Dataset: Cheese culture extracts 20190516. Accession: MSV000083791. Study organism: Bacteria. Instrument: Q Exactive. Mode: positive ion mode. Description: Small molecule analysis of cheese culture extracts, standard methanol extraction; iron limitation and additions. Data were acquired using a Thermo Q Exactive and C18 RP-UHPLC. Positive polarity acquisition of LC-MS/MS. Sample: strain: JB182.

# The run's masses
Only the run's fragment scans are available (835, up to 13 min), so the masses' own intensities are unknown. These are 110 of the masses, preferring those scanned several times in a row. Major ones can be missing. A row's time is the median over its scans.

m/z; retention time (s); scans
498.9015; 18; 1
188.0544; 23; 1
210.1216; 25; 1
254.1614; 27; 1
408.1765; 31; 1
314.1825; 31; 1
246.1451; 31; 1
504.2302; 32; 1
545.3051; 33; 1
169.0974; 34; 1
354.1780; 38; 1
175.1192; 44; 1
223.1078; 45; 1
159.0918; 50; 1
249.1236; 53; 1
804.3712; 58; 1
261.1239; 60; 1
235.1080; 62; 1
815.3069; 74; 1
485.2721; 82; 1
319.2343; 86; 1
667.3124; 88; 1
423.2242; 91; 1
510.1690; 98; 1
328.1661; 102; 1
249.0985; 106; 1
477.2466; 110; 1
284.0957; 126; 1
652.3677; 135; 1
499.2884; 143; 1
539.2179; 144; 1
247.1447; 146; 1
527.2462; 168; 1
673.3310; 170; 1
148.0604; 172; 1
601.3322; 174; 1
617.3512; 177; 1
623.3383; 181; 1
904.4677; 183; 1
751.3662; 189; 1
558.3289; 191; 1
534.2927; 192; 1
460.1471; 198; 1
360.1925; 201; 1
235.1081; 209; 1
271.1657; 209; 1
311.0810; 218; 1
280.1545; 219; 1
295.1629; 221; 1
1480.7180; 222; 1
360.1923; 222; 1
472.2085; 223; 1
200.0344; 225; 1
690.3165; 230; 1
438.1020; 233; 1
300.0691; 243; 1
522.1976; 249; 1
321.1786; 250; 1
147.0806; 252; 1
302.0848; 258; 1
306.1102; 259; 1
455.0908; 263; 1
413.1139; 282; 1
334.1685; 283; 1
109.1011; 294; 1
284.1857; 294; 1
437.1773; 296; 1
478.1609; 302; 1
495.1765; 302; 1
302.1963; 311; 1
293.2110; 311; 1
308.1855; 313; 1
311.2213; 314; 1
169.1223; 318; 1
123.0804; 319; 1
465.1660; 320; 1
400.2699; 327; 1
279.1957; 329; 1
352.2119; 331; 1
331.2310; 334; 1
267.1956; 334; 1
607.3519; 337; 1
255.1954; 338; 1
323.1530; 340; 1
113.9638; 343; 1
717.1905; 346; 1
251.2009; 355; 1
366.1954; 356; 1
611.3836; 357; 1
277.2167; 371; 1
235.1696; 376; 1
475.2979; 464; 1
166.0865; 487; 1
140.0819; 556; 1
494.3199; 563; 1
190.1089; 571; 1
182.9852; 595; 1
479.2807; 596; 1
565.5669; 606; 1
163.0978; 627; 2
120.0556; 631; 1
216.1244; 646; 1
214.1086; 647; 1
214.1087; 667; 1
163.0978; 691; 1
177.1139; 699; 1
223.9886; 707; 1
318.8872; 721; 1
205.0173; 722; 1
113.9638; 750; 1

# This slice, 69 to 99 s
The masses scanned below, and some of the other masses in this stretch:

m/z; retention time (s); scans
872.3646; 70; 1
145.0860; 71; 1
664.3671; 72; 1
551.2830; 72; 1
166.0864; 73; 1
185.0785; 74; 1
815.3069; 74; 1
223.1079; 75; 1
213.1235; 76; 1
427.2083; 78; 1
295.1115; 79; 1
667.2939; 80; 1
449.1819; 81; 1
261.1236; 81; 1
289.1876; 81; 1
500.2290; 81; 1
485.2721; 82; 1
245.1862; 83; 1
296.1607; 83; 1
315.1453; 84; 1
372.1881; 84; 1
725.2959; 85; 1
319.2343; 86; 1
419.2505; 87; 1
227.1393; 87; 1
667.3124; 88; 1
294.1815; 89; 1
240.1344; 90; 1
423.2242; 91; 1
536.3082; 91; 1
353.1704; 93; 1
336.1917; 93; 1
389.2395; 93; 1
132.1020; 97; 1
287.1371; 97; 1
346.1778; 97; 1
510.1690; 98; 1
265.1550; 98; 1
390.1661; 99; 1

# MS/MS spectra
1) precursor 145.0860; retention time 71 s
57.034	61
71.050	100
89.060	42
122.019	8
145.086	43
Ion formula C7H13O3+; adduct and structure open.

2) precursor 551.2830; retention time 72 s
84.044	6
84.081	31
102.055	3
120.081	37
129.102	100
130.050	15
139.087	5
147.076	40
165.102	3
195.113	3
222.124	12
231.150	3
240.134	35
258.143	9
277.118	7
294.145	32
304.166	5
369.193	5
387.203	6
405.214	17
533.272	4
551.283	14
Ion C25H39N6O8+, likely [M+H]+ of C25H38N6O8; structure open.
Ranked candidates for C25H38N6O8 [M+H]+: NCCCCC(NC(=O)C(N)CCC(=O)O)C(=O)NC(Cc1ccccc1)C(=O)NC(CCC(N)=O)C(=O)O (in silico): 0.21 | none of these: 0.79

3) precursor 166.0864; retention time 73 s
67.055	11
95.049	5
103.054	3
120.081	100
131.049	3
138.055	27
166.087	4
Ion C9H12NO2+, likely [M+H]+ of C9H11NO2; structure open.
Ranked candidates for C9H11NO2 [M+H]+: Phenylalanine, NC(Cc1ccccc1)C(=O)O: 0.49 | none of these: 0.51

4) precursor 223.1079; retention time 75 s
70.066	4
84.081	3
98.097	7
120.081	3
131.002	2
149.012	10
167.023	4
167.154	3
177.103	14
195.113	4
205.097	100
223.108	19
Ion C11H15N2O3+, likely [M+H]+ of C11H14N2O3; structure open.

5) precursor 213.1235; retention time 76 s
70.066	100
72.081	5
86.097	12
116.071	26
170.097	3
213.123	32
Ion C10H17N2O3+, likely [M+H]+ of C10H16N2O3; structure open. Likely class: Carboxylic acids and derivatives.
Ranked candidates for C10H16N2O3 [M+H]+: Pro-Pro, O=C(O)C1CCCN1C(=O)C1CCCN1: 0.36 | none of these: 0.64

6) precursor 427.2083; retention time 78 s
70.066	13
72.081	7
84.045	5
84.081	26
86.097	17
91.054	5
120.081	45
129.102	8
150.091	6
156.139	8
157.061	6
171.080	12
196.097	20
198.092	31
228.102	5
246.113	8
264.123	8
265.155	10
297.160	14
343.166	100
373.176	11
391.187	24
Ion C20H31N2O8+, likely [M+H]+ of C20H30N2O8; structure open.
Ranked candidates for C20H30N2O8 [M+H]+: CC(C)C(NC(=O)C(Cc1ccccc1)NCC(=O)C(O)C(O)C(O)CO)C(=O)O (in silico): 0.13 | none of these: 0.87

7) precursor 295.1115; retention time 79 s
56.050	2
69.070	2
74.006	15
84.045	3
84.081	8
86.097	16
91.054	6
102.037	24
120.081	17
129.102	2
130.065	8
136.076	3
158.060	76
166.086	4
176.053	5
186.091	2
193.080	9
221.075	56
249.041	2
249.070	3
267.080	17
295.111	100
Best ion formula, uncertain: C14H19N2O3S+.

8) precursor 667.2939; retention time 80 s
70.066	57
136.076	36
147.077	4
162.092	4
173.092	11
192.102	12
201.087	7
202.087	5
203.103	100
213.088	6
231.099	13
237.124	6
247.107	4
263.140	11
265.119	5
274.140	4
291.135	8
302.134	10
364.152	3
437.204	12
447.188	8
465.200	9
Ion C29H43N6O12+, likely [M+H]+ of C29H42N6O12; structure open.

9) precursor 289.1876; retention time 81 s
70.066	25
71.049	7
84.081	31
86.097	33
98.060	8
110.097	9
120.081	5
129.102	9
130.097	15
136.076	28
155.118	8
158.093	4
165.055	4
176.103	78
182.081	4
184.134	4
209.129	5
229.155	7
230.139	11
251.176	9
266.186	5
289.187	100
Ion C12H25N4O4+, likely [M+H]+ of C12H24N4O4; structure open.

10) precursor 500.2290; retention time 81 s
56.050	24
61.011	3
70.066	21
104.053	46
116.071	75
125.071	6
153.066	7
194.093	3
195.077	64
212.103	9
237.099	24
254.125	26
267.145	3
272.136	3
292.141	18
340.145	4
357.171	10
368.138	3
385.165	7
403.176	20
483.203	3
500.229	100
Ion C20H34N7O6S+, likely [M+H]+ of C20H33N7O6S; structure open.

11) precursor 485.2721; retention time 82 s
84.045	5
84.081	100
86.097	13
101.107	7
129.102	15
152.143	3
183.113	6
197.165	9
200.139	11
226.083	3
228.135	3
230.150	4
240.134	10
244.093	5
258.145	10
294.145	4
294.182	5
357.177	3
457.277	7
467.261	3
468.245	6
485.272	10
Ion C21H37N6O7+, likely [M+H]+ of C21H36N6O7; structure open.

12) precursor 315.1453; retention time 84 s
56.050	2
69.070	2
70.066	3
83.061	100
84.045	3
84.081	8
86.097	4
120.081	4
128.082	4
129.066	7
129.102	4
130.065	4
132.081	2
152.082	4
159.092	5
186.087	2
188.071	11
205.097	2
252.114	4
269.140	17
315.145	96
Ion C16H19N4O3+, likely [M+H]+ of C16H18N4O3; structure open.
Ranked candidates: NC1=NC(C(=O)NC(Cc2c[nH]c3ccccc23)C(=O)O)CC1 as [M+H]+ (in silico): 0.07 | Glutaminyl-tryptophan, NC(=O)CCC(N)C(=O)NC(Cc1c[nH]c2ccccc12)C(=O)O as [M+H-H2O]+: 0.04 | none of these: 0.89

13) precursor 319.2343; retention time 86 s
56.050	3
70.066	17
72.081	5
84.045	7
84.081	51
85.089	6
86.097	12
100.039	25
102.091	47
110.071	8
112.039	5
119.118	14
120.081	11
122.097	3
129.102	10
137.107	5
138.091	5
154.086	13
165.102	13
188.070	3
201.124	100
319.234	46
Ion C14H31N4O4+, likely [M+H]+ of C14H30N4O4; structure open.
Ranked candidates for C14H30N4O4 [M+H]+: NCCCCCN(O)C(=O)CCC(=O)NCCCCCNO (in silico): 0.17 | NCCCCCN(O)C(=O)CCC(=O)N(O)CCCCCN (in silico): 0.04 | none of these: 0.79

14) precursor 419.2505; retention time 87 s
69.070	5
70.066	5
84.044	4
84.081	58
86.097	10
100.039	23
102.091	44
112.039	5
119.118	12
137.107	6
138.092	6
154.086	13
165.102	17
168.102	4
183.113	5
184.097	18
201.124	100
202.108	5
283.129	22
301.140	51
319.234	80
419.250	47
Ion formula C18H35N4O7+; adduct and structure open.

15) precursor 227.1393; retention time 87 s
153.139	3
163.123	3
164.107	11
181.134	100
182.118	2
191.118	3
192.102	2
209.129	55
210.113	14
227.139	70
Ion C11H19N2O3+, likely [M+H]+ of C11H18N2O3; structure open.

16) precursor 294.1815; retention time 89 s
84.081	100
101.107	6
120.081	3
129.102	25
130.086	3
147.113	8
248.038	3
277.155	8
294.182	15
Ion formula C15H24N3O3+; adduct and structure open.

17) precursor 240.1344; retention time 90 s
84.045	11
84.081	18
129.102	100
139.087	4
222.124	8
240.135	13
Ion formula C11H18N3O3+; adduct and structure open. Likely class: Carboxylic acids and derivatives.

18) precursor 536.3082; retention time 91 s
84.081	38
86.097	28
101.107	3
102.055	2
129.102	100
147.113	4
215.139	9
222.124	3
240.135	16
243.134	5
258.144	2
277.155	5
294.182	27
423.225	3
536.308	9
Ion C26H42N5O7+, likely [M+H]+ of C26H41N5O7; structure open.
Ranked candidates for C26H41N5O7 [M+H]+: CCC(C)C(N)C(=O)NC(CCC(=O)O)C(=O)NC(CCCCN)C(=O)NC(Cc1ccccc1)C(=O)O (in silico): 0.20 | none of these: 0.80

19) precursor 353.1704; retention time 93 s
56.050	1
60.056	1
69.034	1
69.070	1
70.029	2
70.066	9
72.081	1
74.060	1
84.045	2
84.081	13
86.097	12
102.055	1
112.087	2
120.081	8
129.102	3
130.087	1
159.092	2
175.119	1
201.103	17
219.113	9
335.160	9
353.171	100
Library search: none. Tentative formulas, best first: C17H25N2O6+, score 0.84. The first would be C17H24N2O6 as [M+H]+. Neutral losses: H2O to 335.160. Low-mass fragments fit 129.102 C6H13N2O+, 120.081 C8H10N+, 86.097 C5H12N+, 84.081 C5H10N+, 70.066 C4H8N+. Possible markers: 120.081 (phenylalanine immonium), 86.097 (leucine or isoleucine immonium), 84.081 (lysine or pipecolate immonium).

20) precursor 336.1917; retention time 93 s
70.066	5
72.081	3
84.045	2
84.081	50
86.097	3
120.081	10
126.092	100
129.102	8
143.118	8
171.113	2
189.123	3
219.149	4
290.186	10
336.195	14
Ion C17H26N3O4+, likely [M+H]+ of C17H25N3O4; structure open.
Ranked candidates for C17H25N3O4 [M+H]+: CC(=O)NCCCCC(N)C(=O)NC(Cc1ccccc1)C(=O)O (in silico): 0.22 | none of these: 0.78

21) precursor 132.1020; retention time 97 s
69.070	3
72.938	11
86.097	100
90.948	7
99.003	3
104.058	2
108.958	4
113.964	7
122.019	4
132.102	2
Tentatively Isoleucine, CCC(C)C(N)C(=O)O or a related isomer (C6H13NO2, [M+H]+).

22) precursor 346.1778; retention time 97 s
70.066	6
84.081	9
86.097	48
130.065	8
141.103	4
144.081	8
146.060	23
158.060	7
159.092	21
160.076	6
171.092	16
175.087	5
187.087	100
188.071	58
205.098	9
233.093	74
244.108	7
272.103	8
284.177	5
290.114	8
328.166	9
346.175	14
Ion C18H24N3O4+, likely [M+H]+ of C18H23N3O4; structure open.

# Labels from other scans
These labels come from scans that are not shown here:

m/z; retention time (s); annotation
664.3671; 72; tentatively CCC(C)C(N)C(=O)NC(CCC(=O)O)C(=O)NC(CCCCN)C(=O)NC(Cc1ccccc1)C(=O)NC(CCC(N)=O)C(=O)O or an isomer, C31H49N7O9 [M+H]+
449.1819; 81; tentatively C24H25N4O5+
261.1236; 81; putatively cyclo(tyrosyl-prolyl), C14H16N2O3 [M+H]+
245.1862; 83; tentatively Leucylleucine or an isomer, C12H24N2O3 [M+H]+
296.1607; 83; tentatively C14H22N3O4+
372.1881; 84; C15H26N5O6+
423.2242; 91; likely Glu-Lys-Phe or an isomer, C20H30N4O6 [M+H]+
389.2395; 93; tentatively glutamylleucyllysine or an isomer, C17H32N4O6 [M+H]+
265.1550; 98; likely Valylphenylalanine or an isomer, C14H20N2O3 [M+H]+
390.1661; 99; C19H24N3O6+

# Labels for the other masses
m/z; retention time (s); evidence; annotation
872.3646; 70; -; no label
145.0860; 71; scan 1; C7H13O3+
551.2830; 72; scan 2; probably C25H38N6O8 [M+H]+
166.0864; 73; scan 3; probably C9H11NO2 [M+H]+
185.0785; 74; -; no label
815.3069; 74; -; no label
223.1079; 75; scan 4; probably C11H14N2O3 [M+H]+
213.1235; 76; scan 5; probably C10H16N2O3 [M+H]+
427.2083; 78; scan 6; probably C20H30N2O8 [M+H]+
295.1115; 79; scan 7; tentatively C14H19N2O3S+
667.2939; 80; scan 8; probably C29H42N6O12 [M+H]+
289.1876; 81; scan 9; probably C12H24N4O4 [M+H]+
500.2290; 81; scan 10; probably C20H33N7O6S [M+H]+
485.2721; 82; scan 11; probably C21H36N6O7 [M+H]+
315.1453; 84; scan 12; probably C16H18N4O3 [M+H]+
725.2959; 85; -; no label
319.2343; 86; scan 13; probably C14H30N4O4 [M+H]+
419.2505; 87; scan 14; C18H35N4O7+
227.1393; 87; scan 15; probably C11H18N2O3 [M+H]+
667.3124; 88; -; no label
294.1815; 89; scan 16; C15H24N3O3+
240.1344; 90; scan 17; C11H18N3O3+
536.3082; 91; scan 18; probably C26H41N5O7 [M+H]+
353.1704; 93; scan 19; no label
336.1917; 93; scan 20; probably C17H25N3O4 [M+H]+
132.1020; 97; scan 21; tentatively Isoleucine or an isomer, C6H13NO2 [M+H]+
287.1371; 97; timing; probably [M+Na]+ of the molecule that gives 265.1550 (likely Valylphenylalanine or an isomer)
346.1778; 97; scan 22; probably C18H23N3O4 [M+H]+
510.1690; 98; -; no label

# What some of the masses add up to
- At 98 s, 2 masses probably come from one molecule, likely Valylphenylalanine or an isomer (C14H20N2O3): 265.1550 [M+H]+ and 287.1371 [M+Na]+.